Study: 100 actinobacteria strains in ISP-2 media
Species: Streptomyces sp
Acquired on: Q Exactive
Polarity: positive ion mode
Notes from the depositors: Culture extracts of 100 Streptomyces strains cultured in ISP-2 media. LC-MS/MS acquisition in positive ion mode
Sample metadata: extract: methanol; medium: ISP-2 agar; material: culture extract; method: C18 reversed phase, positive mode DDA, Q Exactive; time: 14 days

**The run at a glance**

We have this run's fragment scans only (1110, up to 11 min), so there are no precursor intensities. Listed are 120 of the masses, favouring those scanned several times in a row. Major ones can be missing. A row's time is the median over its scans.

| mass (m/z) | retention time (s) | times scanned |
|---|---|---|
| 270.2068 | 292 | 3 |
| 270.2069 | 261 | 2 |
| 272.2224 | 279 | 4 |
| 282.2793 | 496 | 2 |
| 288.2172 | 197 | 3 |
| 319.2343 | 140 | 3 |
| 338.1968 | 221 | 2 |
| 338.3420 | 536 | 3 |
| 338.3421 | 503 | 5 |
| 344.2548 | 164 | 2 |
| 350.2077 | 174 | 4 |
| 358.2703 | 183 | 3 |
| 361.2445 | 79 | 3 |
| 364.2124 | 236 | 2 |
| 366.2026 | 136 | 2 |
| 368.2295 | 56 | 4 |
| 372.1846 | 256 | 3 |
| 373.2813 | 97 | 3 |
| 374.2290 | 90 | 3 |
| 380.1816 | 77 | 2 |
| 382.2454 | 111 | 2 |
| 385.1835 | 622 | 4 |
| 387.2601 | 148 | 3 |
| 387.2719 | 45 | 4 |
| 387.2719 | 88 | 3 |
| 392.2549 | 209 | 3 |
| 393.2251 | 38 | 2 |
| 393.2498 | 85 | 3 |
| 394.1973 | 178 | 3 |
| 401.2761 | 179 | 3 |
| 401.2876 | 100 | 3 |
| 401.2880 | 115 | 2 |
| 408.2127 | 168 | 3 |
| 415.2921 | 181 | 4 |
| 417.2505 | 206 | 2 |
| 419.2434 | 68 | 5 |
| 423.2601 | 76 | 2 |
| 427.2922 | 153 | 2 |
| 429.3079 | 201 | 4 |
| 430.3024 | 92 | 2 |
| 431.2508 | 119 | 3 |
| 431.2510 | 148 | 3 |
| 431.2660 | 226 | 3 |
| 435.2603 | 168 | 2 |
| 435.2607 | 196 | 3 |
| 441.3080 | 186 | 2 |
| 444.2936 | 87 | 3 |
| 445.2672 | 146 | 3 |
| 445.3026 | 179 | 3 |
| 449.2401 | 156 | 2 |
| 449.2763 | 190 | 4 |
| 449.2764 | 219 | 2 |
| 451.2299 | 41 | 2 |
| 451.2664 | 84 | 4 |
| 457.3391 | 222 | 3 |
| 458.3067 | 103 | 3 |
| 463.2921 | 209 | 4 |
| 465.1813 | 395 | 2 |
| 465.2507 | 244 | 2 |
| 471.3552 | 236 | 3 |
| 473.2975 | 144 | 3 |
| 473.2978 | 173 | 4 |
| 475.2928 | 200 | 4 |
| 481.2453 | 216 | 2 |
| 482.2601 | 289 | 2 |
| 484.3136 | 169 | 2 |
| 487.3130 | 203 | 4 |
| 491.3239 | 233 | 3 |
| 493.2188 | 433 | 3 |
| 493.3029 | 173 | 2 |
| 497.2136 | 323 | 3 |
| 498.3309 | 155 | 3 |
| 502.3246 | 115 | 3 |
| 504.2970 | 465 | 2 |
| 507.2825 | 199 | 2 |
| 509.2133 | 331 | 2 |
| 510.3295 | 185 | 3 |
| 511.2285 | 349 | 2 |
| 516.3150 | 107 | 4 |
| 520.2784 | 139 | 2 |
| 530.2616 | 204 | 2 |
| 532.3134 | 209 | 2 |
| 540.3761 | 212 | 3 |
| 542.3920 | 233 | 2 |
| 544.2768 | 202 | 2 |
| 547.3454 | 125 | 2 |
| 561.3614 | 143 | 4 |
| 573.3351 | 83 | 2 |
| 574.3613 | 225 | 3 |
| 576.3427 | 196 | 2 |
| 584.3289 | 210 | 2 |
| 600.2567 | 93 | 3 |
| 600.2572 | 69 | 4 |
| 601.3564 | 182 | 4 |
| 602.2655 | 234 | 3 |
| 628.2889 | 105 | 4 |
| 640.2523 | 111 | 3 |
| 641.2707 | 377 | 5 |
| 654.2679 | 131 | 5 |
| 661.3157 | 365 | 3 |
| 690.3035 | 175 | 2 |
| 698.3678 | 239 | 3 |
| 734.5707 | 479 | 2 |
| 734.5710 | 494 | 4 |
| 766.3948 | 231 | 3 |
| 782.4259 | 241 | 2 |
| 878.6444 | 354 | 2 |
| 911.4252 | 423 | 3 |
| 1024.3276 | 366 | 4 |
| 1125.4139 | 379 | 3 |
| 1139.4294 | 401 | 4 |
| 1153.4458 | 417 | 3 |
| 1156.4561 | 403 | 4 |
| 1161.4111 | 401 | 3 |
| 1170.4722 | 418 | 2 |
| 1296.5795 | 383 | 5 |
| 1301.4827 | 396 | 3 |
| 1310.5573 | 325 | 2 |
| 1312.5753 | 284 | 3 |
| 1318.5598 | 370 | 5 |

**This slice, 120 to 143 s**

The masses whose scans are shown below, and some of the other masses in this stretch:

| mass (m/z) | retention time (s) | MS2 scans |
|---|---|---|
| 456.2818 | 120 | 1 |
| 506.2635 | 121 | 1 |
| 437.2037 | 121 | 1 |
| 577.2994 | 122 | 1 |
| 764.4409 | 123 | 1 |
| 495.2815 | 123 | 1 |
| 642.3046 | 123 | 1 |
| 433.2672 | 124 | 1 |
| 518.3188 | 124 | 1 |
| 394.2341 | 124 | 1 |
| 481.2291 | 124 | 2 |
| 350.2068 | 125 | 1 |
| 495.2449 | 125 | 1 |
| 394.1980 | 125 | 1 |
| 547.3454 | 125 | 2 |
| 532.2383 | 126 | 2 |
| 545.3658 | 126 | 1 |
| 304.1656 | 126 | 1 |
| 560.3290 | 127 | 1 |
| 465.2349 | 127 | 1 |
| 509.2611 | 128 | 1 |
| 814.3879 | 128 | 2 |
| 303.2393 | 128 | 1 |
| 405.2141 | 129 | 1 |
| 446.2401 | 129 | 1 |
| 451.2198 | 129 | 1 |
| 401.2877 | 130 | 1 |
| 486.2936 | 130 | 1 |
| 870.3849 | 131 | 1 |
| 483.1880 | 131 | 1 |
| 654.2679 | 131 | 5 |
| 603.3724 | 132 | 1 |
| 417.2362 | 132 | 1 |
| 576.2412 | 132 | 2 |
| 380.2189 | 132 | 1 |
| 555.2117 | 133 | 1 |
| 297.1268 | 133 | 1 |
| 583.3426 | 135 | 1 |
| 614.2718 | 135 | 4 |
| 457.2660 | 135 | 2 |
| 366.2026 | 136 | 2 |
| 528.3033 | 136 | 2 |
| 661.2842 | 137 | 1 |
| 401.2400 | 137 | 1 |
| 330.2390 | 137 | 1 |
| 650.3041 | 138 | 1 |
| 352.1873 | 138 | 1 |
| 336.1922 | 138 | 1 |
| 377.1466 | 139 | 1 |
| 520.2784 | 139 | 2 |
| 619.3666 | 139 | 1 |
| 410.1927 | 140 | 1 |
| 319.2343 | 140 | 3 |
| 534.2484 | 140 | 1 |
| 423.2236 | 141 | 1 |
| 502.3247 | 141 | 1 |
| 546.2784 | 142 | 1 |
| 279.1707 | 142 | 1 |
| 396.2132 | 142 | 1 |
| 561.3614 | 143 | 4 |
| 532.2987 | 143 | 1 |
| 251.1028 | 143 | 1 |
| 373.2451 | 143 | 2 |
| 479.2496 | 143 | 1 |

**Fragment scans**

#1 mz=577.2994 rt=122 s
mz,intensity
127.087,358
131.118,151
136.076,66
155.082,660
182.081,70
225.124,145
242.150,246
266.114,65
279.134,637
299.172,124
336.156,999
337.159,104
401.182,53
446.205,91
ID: Likely formula C27H40N6O8 ([M+H]+, ion C27H41N6O8+). (p = 1.00). Likely class: Polypeptides.
Structure candidates for C27H40N6O8 [M+H]+, most likely first: CCC(C)C(N)C(=O)NC(CCC(N)=O)C(=O)NCC(=O)N1CCCC1C(=O)NC(Cc1ccc(O)cc1)C(=O)O (in silico), p=0.07; CC(C)CC(N)C(=O)NC(CCC(N)=O)C(=O)NCC(=O)N1CCCC1C(=O)NC(Cc1ccc(O)cc1)C(=O)O (in silico), p=0.03; none of these, p=0.90
Fragment ions: 446.205 = C21H28N5O6+; 401.182 = C20H25N4O5+; 336.156 = C16H22N3O5+; 299.172 = C13H23N4O4+; 279.134 = C14H19N2O4+; 266.114 = C12H16N3O4+; 242.150 = C11H20N3O3+; 225.124 = C11H17N2O3+; 182.081 = C9H12NO3+; 155.082 = C7H11N2O2+; 136.076 = C8H10NO+; 131.118 = C6H15N2O+; 127.087 = C6H11N2O+

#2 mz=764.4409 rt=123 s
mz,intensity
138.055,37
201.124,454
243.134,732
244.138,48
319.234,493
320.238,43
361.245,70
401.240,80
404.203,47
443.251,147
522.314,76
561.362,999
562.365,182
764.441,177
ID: Likely formula C33H61N7O13 ([M+H]+, ion C33H62N7O13+). (p = 0.98).
Fragment ions: 764.441 = precursor; 561.362 = C25H49N6O8+; 522.314 = C22H44N5O9+; 404.203 = C17H30N3O8+; 401.240 = C18H33N4O6+; 361.245 = C16H33N4O5+; 319.234 = C14H31N4O4+; 243.134 = C11H19N2O4+; 201.124 = C9H17N2O3+

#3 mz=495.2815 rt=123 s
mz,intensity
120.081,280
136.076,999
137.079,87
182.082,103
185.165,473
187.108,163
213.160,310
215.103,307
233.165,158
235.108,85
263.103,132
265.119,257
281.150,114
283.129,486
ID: Likely formula C24H38N4O7 ([M+H]+, ion C24H39N4O7+). (p = 0.77).
Fragment ions: 283.129 = C13H19N2O5+; 281.150 = C14H21N2O4+; 265.119 = C13H17N2O4+; 263.103 = C13H15N2O4+; 235.108 = C12H15N2O3+; 233.165 = C14H21N2O+; 215.103 = C9H15N2O4+; 213.160 = C11H21N2O2+; 187.108 = C8H15N2O3+; 185.165 = C10H21N2O+; 182.082 = C9H12NO3+; 136.076 = C8H10NO+; 120.081 = C8H10N+

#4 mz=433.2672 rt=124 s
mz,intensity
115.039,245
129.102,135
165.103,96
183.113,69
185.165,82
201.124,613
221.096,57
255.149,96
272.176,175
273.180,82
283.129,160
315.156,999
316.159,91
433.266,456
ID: Likely formula C19H36N4O7 ([M+H]+, ion C19H37N4O7+). (p = 0.95). Likely class: Fatty Acyls.
Fragment ions: 433.266 = precursor; 315.156 = C14H23N2O6+; 272.176 = C16H22N3O+; 255.149 = C16H19N2O+; 221.096 = C16H13O+; 201.124 = C9H17N2O3+; 185.165 = C10H21N2O+; 183.113 = C9H15N2O2+; 165.103 = C9H13N2O+; 129.102 = C6H13N2O+; 115.039 = C5H7O3+

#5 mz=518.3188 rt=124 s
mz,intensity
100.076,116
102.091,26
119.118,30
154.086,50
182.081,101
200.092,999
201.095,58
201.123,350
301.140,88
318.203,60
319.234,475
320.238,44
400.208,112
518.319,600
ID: Likely formula C23H43N5O8 ([M+H]+, ion C23H44N5O8+). (p = 0.99).
Structure candidates for C23H43N5O8 [M+H]+, most likely first: NCCCCCN(O)C(=O)CCC(=O)NCCCCCN(O)C(=O)CCC(=O)NCCCCC(=O)O (in silico), p=0.09; CC(C)C(NC(=O)CCC(=O)N(O)CCCCCNC(=O)CCC(=O)N(O)CCCCCN)C(=O)O (in silico), p=0.08; none of these, p=0.83
Fragment ions: 518.319 = precursor; 400.208 = C18H30N3O7+; 319.234 = C14H31N4O4+; 318.203 = C14H28N3O5+; 301.140 = C13H21N2O6+; 201.123 = C9H17N2O3+; 200.092 = C9H14NO4+; 182.081 = C9H12NO3+; 154.086 = C8H12NO2+; 100.076 = C5H10NO+

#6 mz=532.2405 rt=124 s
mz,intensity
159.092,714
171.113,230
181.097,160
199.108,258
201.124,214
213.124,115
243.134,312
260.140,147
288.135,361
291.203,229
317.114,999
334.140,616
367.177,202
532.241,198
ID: Likely formula C25H33N5O8 ([M+H]+, ion C25H34N5O8+). (p = 1.00). Likely class: Polypeptides.
Structure candidates for C25H33N5O8 [M+H]+, most likely first: CC(O)C(NC(=O)C1CCCN1)C(=O)NC(Cc1c[nH]c2ccccc12)C(=O)NC(CCC(=O)O)C(=O)O (in silico), p=0.21; none of these, p=0.79
Fragment ions: 532.241 = precursor; 367.177 = C20H23N4O3+; 334.140 = C16H20N3O5+; 317.114 = C16H17N2O5+; 291.203 = C12H27N4O4+; 288.135 = C15H18N3O3+; 260.140 = C14H18N3O2+; 243.134 = C11H19N2O4+; 213.124 = C10H17N2O3+; 201.124 = C9H17N2O3+; 199.108 = C9H15N2O3+; 181.097 = C9H13N2O2+; 171.113 = C8H15N2O2+; 159.092 = C10H11N2+

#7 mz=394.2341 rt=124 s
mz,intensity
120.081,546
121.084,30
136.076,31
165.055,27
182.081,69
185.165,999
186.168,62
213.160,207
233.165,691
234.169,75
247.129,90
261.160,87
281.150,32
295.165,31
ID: Likely formula C20H31N3O5 ([M+H]+, ion C20H32N3O5+). (p = 0.99). Likely class: Polypeptides.
Fragment ions: 261.160 = C15H21N2O2+; 247.129 = C10H19N2O5+; 233.165 = C14H21N2O+; 213.160 = C11H21N2O2+; 185.165 = C10H21N2O+; 182.081 = C9H12NO3+; 120.081 = C8H10N+

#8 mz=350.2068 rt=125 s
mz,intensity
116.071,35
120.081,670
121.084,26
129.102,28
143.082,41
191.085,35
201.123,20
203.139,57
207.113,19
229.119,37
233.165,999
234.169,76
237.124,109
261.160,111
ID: Likely formula C18H27N3O4 ([M+H]+, ion C18H28N3O4+). (p = 0.99).
Fragment ions: 261.160 = C15H21N2O2+; 237.124 = C12H17N2O3+; 233.165 = C14H21N2O+; 203.139 = C9H19N2O3+; 143.082 = C6H11N2O2+; 120.081 = C8H10N+

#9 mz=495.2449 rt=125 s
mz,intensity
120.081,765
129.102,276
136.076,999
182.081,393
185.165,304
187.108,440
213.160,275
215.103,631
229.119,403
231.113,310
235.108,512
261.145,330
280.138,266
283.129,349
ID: Small ions: 136.076 C8H10NO+, 129.102 C6H13N2O+, 120.081 C8H10N+. Commonly read as 136.076 (tyrosine immonium), 120.081 (phenylalanine immonium), though other structures fit. Tentative formulas, best first: C23H35N4O8+, score 0.16. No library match.

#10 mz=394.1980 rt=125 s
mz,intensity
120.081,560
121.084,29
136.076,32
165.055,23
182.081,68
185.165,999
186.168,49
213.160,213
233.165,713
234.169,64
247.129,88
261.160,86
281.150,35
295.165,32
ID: Ion formula probably C19H28N3O6+. (p = 0.55).
Structure candidates for C19H27N3O6 [M+H]+, most likely first: Leu-Phe-Asp, CC(C)CC(N)C(=O)NC(Cc1ccccc1)C(=O)NC(CC(=O)O)C(=O)O, p=0.37; Phe-Ile-Asp, CCC(C)C(NC(=O)C(N)Cc1ccccc1)C(=O)NC(CC(=O)O)C(=O)O, p=0.04; Phe-Leu-Asp, CC(C)CC(NC(=O)C(N)Cc1ccccc1)C(=O)NC(CC(=O)O)C(=O)O, p=0.04; none of these, p=0.55
Fragment ions: 261.160 = C15H21N2O2+; 247.129 = C10H19N2O5+; 233.165 = C14H21N2O+; 213.160 = C11H21N2O2+; 185.165 = C10H21N2O+; 182.081 = C9H12NO3+; 120.081 = C8H10N+

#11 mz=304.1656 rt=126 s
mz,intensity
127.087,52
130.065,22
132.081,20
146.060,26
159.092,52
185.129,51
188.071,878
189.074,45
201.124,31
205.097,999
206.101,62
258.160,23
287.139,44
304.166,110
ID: Tentatively Val-trp, CC(C)C(N)C(=O)NC(Cc1c[nH]c2ccccc12)C(=O)O or a related isomer (C16H21N3O3, [M+H]+). (p = 0.61). Likely class: Carboxylic acids and derivatives.
Fragment ions: 304.166 = precursor; 287.139 = C16H19N2O3+; 205.097 = C11H13N2O2+; 188.071 = C11H10NO2+; 185.129 = C9H17N2O2+; 159.092 = C10H11N2+; 127.087 = C6H11N2O+

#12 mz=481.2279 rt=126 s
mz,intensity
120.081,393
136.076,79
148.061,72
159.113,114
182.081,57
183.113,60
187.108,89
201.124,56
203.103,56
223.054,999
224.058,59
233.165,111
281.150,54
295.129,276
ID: Small ions: 159.113 C7H15N2O2+, 148.061 C5H10NO4+, 136.076 C8H10NO+, 120.081 C8H10N+. Commonly read as 120.081 (phenylalanine immonium), though other structures fit. No formula scored well. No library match.

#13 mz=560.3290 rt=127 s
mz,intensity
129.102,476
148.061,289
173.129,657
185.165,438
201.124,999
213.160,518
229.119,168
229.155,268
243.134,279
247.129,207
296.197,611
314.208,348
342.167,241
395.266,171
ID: Likely formula C25H45N5O9 ([M+H]+, ion C25H46N5O9+). (p = 0.98).
Fragment ions: 395.266 = C20H35N4O4+; 342.167 = C15H24N3O6+; 314.208 = C15H28N3O4+; 296.197 = C15H26N3O3+; 247.129 = C10H19N2O5+; 243.134 = C11H19N2O4+; 229.155 = C11H21N2O3+; 229.119 = C10H17N2O4+; 213.160 = C11H21N2O2+; 201.124 = C9H17N2O3+; 185.165 = C10H21N2O+; 173.129 = C8H17N2O2+; 148.061 = C5H10NO4+; 129.102 = C6H13N2O+

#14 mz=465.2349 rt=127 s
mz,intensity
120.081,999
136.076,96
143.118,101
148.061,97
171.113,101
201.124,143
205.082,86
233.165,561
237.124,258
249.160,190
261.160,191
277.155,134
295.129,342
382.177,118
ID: Likely formula C22H32N4O7 ([M+H]+, ion C22H33N4O7+). (p = 0.91).
Fragment ions: 382.177 = C21H24N3O4+; 295.129 = C14H19N2O5+; 277.155 = C15H21N2O3+; 261.160 = C15H21N2O2+; 249.160 = C14H21N2O2+; 237.124 = C12H17N2O3+; 233.165 = C14H21N2O+; 205.082 = C7H13N2O5+; 201.124 = C9H17N2O3+; 171.113 = C8H15N2O2+; 148.061 = C5H10NO4+; 143.118 = C7H15N2O+; 136.076 = C8H10NO+; 120.081 = C8H10N+

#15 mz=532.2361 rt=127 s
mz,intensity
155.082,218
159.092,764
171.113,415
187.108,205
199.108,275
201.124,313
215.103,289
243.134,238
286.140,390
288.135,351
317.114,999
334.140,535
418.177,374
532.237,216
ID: Small ions: 171.113 C8H15N2O2+, 159.092 C10H11N2+, 155.082 C7H11N2O2+. Commonly read as 159.092 (tryptophan immonium), though other structures fit. No formula scored well. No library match.

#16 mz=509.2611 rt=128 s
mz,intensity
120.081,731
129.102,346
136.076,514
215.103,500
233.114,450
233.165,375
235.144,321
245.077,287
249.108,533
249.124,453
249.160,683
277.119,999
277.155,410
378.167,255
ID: Likely formula C24H36N4O8 ([M+H]+, ion C24H37N4O8+). (p = 0.99).
Structure candidates for C24H36N4O8 [M+H]+, most likely first: CCC(C)C(N)C(=O)NC(Cc1ccccc1)C(=O)NC(CCC(=O)O)C(=O)NC(C(=O)O)C(C)O (in silico), p=0.08; CC(C)CC(N)C(=O)NC(Cc1ccccc1)C(=O)NC(CCC(=O)O)C(=O)NC(C(=O)O)C(C)O (in silico), p=0.05; none of these, p=0.87
Fragment ions: 378.167 = C18H24N3O6+; 277.155 = C15H21N2O3+; 277.119 = C14H17N2O4+; 249.160 = C14H21N2O2+; 249.124 = C13H17N2O3+; 249.108 = C9H17N2O6+; 245.077 = C9H13N2O6+; 235.144 = C13H19N2O2+; 233.165 = C14H21N2O+; 233.114 = C9H17N2O5+; 215.103 = C9H15N2O4+; 136.076 = C8H10NO+; 129.102 = C6H13N2O+; 120.081 = C8H10N+

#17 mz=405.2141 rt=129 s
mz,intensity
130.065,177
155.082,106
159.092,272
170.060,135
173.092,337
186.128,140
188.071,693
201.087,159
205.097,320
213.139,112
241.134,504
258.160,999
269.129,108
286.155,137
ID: Tentatively CC(C)C(NC(=O)C(N)Cc1c[nH]c2ccccc12)C(=O)NC(C(=O)O)C(C)O or a related isomer (C20H28N4O5, [M+H]+). (p = 0.52).
Structure candidates for C20H28N4O5 [M+H]+, most likely first: CC(C)C(NC(=O)C(N)Cc1c[nH]c2ccccc12)C(=O)NC(C(=O)O)C(C)O, p=0.29; none of these, p=0.71
Fragment ions: 286.155 = C16H20N3O2+; 269.129 = C16H17N2O2+; 258.160 = C15H20N3O+; 241.134 = C15H17N2O+; 213.139 = C14H17N2+; 205.097 = C11H13N2O2+; 201.087 = C8H13N2O4+; 188.071 = C11H10NO2+; 186.128 = C13H16N+; 173.092 = C7H13N2O3+; 170.060 = C11H8NO+; 159.092 = C10H11N2+; 155.082 = C7H11N2O2+; 130.065 = C9H8N+

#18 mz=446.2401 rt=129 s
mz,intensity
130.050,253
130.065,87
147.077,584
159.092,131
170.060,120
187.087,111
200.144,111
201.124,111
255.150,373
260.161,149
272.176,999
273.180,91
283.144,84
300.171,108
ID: Tentatively CC(C)CC(NC(=O)C(N)Cc1c[nH]c2ccccc12)C(=O)NC(CCC(N)=O)C(=O)O or a related isomer (C22H31N5O5, [M+H]+). (p = 0.51).
Fragment ions: 300.171 = C17H22N3O2+; 283.144 = C17H19N2O2+; 272.176 = C16H22N3O+; 260.161 = C11H22N3O4+; 255.150 = C16H19N2O+; 201.124 = C9H17N2O3+; 200.144 = C14H18N+; 187.087 = C11H11N2O+; 170.060 = C11H8NO+; 159.092 = C10H11N2+; 147.077 = C5H11N2O3+; 130.065 = C9H8N+; 130.050 = C5H8NO3+

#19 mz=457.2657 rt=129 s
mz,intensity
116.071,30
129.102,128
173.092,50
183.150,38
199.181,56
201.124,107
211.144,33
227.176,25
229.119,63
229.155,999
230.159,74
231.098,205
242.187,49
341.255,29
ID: Ion formula probably C21H37N4O7+. (p = 0.51).
Fragment ions: 242.187 = C12H24N3O2+; 231.098 = C9H15N2O5+; 229.155 = C11H21N2O3+; 229.119 = C10H17N2O4+; 201.124 = C9H17N2O3+; 199.181 = C11H23N2O+; 173.092 = C7H13N2O3+; 129.102 = C6H13N2O+

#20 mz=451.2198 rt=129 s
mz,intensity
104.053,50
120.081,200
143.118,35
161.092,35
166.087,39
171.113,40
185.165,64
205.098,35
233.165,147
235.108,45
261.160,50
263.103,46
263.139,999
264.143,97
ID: Likely formula C21H30N4O7 ([M+H]+, ion C21H31N4O7+). (p = 0.80).
Fragment ions: 263.139 = C14H19N2O3+; 263.103 = C13H15N2O4+; 261.160 = C15H21N2O2+; 235.108 = C12H15N2O3+; 233.165 = C14H21N2O+; 185.165 = C10H21N2O+; 171.113 = C8H15N2O2+; 120.081 = C8H10N+

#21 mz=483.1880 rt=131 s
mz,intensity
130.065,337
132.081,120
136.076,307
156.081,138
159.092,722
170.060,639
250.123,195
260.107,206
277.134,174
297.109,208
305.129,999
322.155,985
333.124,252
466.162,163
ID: Tentatively NC(Cc1c[nH]c2ccccc12)C(=O)NC(Cc1ccc(O)cc1)C(=O)NC(CC(=O)O)C(=O)O or a related isomer (C24H26N4O7, [M+H]+). (p = 0.53). Likely class: Polypeptides.
Structure candidates for C24H26N4O7 [M+H]+, most likely first: NC(Cc1c[nH]c2ccccc12)C(=O)NC(Cc1ccc(O)cc1)C(=O)NC(CC(=O)O)C(=O)O, p=0.37; none of these, p=0.63
Fragment ions: 466.162 = C24H24N3O7+; 333.124 = C20H17N2O3+; 322.155 = C19H20N3O2+; 305.129 = C19H17N2O2+; 297.109 = C13H17N2O6+; 277.134 = C18H17N2O+; 260.107 = C18H14NO+; 250.123 = C17H16NO+; 170.060 = C11H8NO+; 159.092 = C10H11N2+; 156.081 = C11H10N+; 136.076 = C8H10NO+; 132.081 = C9H10N+; 130.065 = C9H8N+

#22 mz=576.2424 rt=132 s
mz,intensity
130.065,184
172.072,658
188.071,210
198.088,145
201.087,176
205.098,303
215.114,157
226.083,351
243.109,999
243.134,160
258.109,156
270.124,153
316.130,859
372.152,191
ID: Likely formula C25H33N7O9 ([M+H]+, ion C25H34N7O9+). (p = 1.00). Likely class: Polypeptides.
Fragment ions: 372.152 = C14H22N5O7+; 316.130 = C16H18N3O4+; 270.124 = C15H16N3O2+; 258.109 = C10H16N3O5+; 243.134 = C11H19N2O4+; 243.109 = C9H15N4O4+; 226.083 = C9H12N3O4+; 215.114 = C8H15N4O3+; 205.098 = C11H13N2O2+; 201.087 = C8H13N2O4+; 198.088 = C8H12N3O3+; 188.071 = C11H10NO2+; 172.072 = C6H10N3O3+; 130.065 = C9H8N+

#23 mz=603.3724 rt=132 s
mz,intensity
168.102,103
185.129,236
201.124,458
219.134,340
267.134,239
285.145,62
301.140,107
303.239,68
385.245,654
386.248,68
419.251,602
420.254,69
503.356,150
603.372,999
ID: Likely formula C27H50N6O9 ([M+H]+, ion C27H51N6O9+). (p = 0.99).
Structure candidates for C27H50N6O9 [M+H]+, most likely first: NCCCCCNC(=O)CCC(=O)N(O)CCCCCNC(=O)CCC(=O)N(O)CCCCCNC(=O)CCC(=O)O (in silico), p=0.12; none of these, p=0.88
Fragment ions: 603.372 = precursor; 503.356 = C23H47N6O6+; 419.251 = C18H35N4O7+; 385.245 = C18H33N4O5+; 303.239 = C14H31N4O3+; 301.140 = C13H21N2O6+; 285.145 = C13H21N2O5+; 267.134 = C13H19N2O4+; 219.134 = C9H19N2O4+; 201.124 = C9H17N2O3+; 185.129 = C9H17N2O2+; 168.102 = C9H14NO2+

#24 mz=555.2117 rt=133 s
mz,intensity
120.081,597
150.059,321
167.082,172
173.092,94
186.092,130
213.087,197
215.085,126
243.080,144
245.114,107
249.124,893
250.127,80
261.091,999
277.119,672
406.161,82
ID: Ion formula probably C24H35N4O9S+. (p = 0.57).
Fragment ions: 406.161 = C19H24N3O7+; 277.119 = C14H17N2O4+; 249.124 = C13H17N2O3+; 245.114 = C10H17N2O5+; 213.087 = C9H13N2O4+; 186.092 = C12H12NO+; 173.092 = C7H13N2O3+; 167.082 = C8H11N2O2+; 150.059 = C5H12NO2S+; 120.081 = C8H10N+

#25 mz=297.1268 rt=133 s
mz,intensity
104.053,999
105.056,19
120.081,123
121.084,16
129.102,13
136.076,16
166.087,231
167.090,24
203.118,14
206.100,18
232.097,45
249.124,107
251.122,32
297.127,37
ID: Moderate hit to H-Met-Phe-OH, CSCCC(N)C(=O)NC(Cc1ccccc1)C(=O)O; C14H20N2O3S as [M+H]+. The formula is firmer than the structure. Belongs to Organic acids and derivatives / Carboxylic acids and derivatives.
Fragment ions: 297.127 = precursor; 251.122 = C13H19N2OS+; 249.124 = C13H17N2O3+; 232.097 = C13H14NO3+; 206.100 = C12H16NS+; 203.118 = C12H15N2O+; 166.087 = C9H12NO2+; 120.081 = C8H10N+; 104.053 = C4H10NS+

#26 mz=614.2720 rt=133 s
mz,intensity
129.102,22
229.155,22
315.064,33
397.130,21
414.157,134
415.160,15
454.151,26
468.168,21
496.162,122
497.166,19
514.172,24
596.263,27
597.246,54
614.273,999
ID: Neutral losses: NH3 to 597.246. Small ions: 129.102 C6H13N2O+. No formula scored well. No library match.

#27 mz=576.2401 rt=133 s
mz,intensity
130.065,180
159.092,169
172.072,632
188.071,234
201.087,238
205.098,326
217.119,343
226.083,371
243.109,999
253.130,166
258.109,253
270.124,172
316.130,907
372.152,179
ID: Likely formula C25H33N7O9 ([M+H]+, ion C25H34N7O9+). (p = 0.99). Likely class: Polypeptides.
Fragment ions: 372.152 = C14H22N5O7+; 316.130 = C16H18N3O4+; 270.124 = C15H16N3O2+; 258.109 = C10H16N3O5+; 253.130 = C11H17N4O3+; 243.109 = C9H15N4O4+; 226.083 = C9H12N3O4+; 217.119 = C9H17N2O4+; 205.098 = C11H13N2O2+; 201.087 = C8H13N2O4+; 188.071 = C11H10NO2+; 172.072 = C6H10N3O3+; 159.092 = C10H11N2+; 130.065 = C9H8N+

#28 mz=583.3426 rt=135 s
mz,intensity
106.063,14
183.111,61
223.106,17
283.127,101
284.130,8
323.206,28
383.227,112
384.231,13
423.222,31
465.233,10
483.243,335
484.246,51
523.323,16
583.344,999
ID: [M+Na]+ of C25H48N6O8: deferoxamine, CC(=O)N(O)CCCCCNC(=O)CCC(=O)N(O)CCCCCNC(=O)CCC(=O)N(O)CCCCCN, or an isomer much like it. (p = 1.00). Likely class: Fatty Acyls.
Structure candidates for C25H48N6O8 [M+Na]+, most likely first: deferoxamine, CC(=O)N(O)CCCCCNC(=O)CCC(=O)N(O)CCCCCNC(=O)CCC(=O)N(O)CCCCCN, p=0.36; CCCC(CNC(=O)CCC(=O)N(O)CCCCCN)N(O)C(=O)CCC(=O)NCCCCCN(O)C(C)=O, p=0.10; CCC(=O)N(C(=O)N(O)CCCCCN)C(CC)CCN(O)C(=O)CCC(=O)NCCCCCN(O)C(C)=O, p=0.09; CC(=O)ONCCCCCNC(=O)CCC(=O)N(O)CCCCCNC(=O)CCC(=O)N(O)CCCCCN, p=0.08; none of these, p=0.37
Fragment ions: 583.344 = precursor; 523.323 = C23H44N6NaO6+; 483.243 = C20H36N4NaO8+; 423.222 = C18H32N4NaO6+; 383.227 = C16H32N4NaO5+; 283.127 = C11H20N2NaO5+; 223.106 = C9H16N2NaO3+; 183.111 = C7H16N2NaO2+; 106.063 = C5H9NNa+

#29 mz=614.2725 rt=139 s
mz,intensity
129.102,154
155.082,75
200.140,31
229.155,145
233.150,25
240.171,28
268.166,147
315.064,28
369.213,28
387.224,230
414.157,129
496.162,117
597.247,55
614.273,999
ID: Neutral losses: NH3 to 597.247. Small ions: 155.082 C7H11N2O2+, 129.102 C6H13N2O+. Tentative formulas, best first: C32H36N7O6+, score 0.44; C31H40N3O10+, score 0.26. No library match.

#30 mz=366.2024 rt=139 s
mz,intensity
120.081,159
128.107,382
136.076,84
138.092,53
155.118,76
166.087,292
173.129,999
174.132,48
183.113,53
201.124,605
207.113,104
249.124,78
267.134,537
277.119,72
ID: Likely formula C18H27N3O5 ([M+H]+, ion C18H28N3O5+). (p = 1.00). Likely class: Polypeptides.
Structure candidates for C18H27N3O5 [M+H]+, most likely first: Val-Thr-Phe, CC(C)C(N)C(=O)NC(C(=O)NC(Cc1ccccc1)C(=O)O)C(C)O, p=0.44; none of these, p=0.56
Fragment ions: 277.119 = C14H17N2O4+; 267.134 = C13H19N2O4+; 249.124 = C13H17N2O3+; 207.113 = C11H15N2O2+; 201.124 = C9H17N2O3+; 183.113 = C9H15N2O2+; 173.129 = C8H17N2O2+; 166.087 = C9H12NO2+; 155.118 = C8H15N2O+; 138.092 = C8H12NO+; 136.076 = C8H10NO+; 128.107 = C7H14NO+; 120.081 = C8H10N+

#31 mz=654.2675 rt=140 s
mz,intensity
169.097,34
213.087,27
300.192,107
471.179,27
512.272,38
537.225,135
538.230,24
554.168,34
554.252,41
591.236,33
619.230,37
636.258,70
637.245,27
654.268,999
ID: Neutral losses: H2O to 636.258, H2O + NH3 to 619.230. Tentative formulas, best first: C34H44N3O6S2+, score 0.52; C34H36N7O7+, score 0.21. If right, neutral C34H43N3O6S2, [M+H]+. Assuming C34H44N3O6S2+: peaks explained: 636.258 C34H42N3O5S2+, 619.230 C34H39N2O5S2+, 591.236 C33H39N2O4S2+, 554.252 C30H40N3O3S2+, 554.168 C29H32NO6S2+, 537.225 C30H37N2O3S2+, 512.272 C32H38N3OS+, 300.192 C14H26N3O4+, 213.087 C9H13N2O4+, 169.097 C8H13N2O2+. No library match.

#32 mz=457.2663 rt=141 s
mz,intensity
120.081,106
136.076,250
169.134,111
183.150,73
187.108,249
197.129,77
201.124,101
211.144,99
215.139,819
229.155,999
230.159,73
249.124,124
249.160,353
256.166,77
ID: Likely formula C21H36N4O7 ([M+H]+, ion C21H37N4O7+). (p = 0.95).
Fragment ions: 256.166 = C12H22N3O3+; 249.160 = C14H21N2O2+; 249.124 = C13H17N2O3+; 229.155 = C11H21N2O3+; 215.139 = C10H19N2O3+; 211.144 = C11H19N2O2+; 201.124 = C9H17N2O3+; 197.129 = C10H17N2O2+; 187.108 = C8H15N2O3+; 183.150 = C10H19N2O+; 169.134 = C9H17N2O+; 136.076 = C8H10NO+; 120.081 = C8H10N+

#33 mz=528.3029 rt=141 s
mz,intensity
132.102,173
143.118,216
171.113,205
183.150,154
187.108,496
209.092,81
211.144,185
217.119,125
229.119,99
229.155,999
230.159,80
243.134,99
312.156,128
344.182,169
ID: Likely formula C24H41N5O8 ([M+H]+, ion C24H42N5O8+). (p = 0.82).
Fragment ions: 344.182 = C15H26N3O6+; 312.156 = C14H22N3O5+; 243.134 = C11H19N2O4+; 229.155 = C11H21N2O3+; 229.119 = C10H17N2O4+; 217.119 = C9H17N2O4+; 211.144 = C11H19N2O2+; 209.092 = C10H13N2O3+; 187.108 = C8H15N2O3+; 183.150 = C10H19N2O+; 171.113 = C8H15N2O2+; 143.118 = C7H15N2O+; 132.102 = C6H14NO2+

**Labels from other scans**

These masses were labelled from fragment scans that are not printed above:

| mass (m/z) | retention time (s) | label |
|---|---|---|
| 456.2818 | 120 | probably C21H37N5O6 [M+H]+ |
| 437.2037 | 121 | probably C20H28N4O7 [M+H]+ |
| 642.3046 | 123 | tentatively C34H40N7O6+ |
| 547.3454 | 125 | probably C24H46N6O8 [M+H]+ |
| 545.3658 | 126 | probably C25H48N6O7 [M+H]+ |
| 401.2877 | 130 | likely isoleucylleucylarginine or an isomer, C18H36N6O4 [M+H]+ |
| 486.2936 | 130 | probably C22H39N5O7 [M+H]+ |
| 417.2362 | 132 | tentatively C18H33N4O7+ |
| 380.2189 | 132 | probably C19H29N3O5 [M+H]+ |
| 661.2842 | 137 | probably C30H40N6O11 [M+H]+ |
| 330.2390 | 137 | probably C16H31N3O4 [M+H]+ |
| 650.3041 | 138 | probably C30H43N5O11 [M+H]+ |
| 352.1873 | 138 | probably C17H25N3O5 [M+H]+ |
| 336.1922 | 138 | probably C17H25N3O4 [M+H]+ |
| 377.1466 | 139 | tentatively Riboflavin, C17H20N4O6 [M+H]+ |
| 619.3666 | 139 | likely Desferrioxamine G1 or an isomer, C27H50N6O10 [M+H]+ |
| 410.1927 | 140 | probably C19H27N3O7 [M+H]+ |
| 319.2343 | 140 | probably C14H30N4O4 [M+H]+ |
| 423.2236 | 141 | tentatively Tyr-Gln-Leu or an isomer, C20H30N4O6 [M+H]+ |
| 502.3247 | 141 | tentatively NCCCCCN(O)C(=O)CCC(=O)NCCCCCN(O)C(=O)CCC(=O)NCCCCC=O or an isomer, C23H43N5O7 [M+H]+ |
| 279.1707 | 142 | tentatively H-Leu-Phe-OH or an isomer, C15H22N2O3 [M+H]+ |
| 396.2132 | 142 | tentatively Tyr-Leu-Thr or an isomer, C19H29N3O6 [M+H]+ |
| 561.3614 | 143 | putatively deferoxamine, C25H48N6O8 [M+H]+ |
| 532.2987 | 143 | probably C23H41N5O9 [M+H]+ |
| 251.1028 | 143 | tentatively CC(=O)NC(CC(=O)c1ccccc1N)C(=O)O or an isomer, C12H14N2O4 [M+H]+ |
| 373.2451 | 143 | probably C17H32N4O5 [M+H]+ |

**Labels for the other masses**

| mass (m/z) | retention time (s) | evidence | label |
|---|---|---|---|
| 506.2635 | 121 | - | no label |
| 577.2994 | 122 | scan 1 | probably C27H40N6O8 [M+H]+ |
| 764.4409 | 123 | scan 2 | probably C33H61N7O13 [M+H]+ |
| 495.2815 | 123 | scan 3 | probably C24H38N4O7 [M+H]+ |
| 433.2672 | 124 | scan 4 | probably C19H36N4O7 [M+H]+ |
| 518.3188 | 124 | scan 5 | probably C23H43N5O8 [M+H]+ |
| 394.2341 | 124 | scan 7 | probably C20H31N3O5 [M+H]+ |
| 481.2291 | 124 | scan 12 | no label |
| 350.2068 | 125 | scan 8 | probably C18H27N3O4 [M+H]+ |
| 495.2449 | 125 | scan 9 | no label |
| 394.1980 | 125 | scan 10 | tentatively C19H28N3O6+ |
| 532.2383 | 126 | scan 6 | probably C25H33N5O8 [M+H]+ |
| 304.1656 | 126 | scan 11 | tentatively Val-trp or an isomer, C16H21N3O3 [M+H]+ |
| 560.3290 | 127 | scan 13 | probably C25H45N5O9 [M+H]+ |
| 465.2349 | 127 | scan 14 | probably C22H32N4O7 [M+H]+ |
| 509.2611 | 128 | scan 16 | probably C24H36N4O8 [M+H]+ |
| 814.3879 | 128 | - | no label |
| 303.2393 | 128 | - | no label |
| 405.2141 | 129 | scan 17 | tentatively CC(C)C(NC(=O)C(N)Cc1c[nH]c2ccccc12)C(=O)NC(C(=O)O)C(C)O or an isomer, C20H28N4O5 [M+H]+ |
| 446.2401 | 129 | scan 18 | tentatively CC(C)CC(NC(=O)C(N)Cc1c[nH]c2ccccc12)C(=O)NC(CCC(N)=O)C(=O)O or an isomer, C22H31N5O5 [M+H]+ |
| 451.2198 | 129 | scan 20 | probably C21H30N4O7 [M+H]+ |
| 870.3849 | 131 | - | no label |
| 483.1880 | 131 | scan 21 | tentatively NC(Cc1c[nH]c2ccccc12)C(=O)NC(Cc1ccc(O)cc1)C(=O)NC(CC(=O)O)C(=O)O or an isomer, C24H26N4O7 [M+H]+ |
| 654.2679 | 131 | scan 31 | no label |
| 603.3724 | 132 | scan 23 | probably C27H50N6O9 [M+H]+ |
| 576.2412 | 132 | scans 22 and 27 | probably C25H33N7O9 [M+H]+ |
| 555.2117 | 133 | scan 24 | tentatively C24H35N4O9S+ |
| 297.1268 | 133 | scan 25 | tentatively H-Met-Phe-OH or an isomer, C14H20N2O3S [M+H]+ |
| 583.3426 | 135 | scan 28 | deferoxamine or an isomer, C25H48N6O8 [M+Na]+ |
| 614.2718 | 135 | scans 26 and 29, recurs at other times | no label (perhaps background, or a peak's tail) |
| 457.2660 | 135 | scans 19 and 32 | probably C21H36N4O7 [M+H]+ |
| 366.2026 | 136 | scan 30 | probably C18H27N3O5 [M+H]+ |
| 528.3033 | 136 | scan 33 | probably C24H41N5O8 [M+H]+ |
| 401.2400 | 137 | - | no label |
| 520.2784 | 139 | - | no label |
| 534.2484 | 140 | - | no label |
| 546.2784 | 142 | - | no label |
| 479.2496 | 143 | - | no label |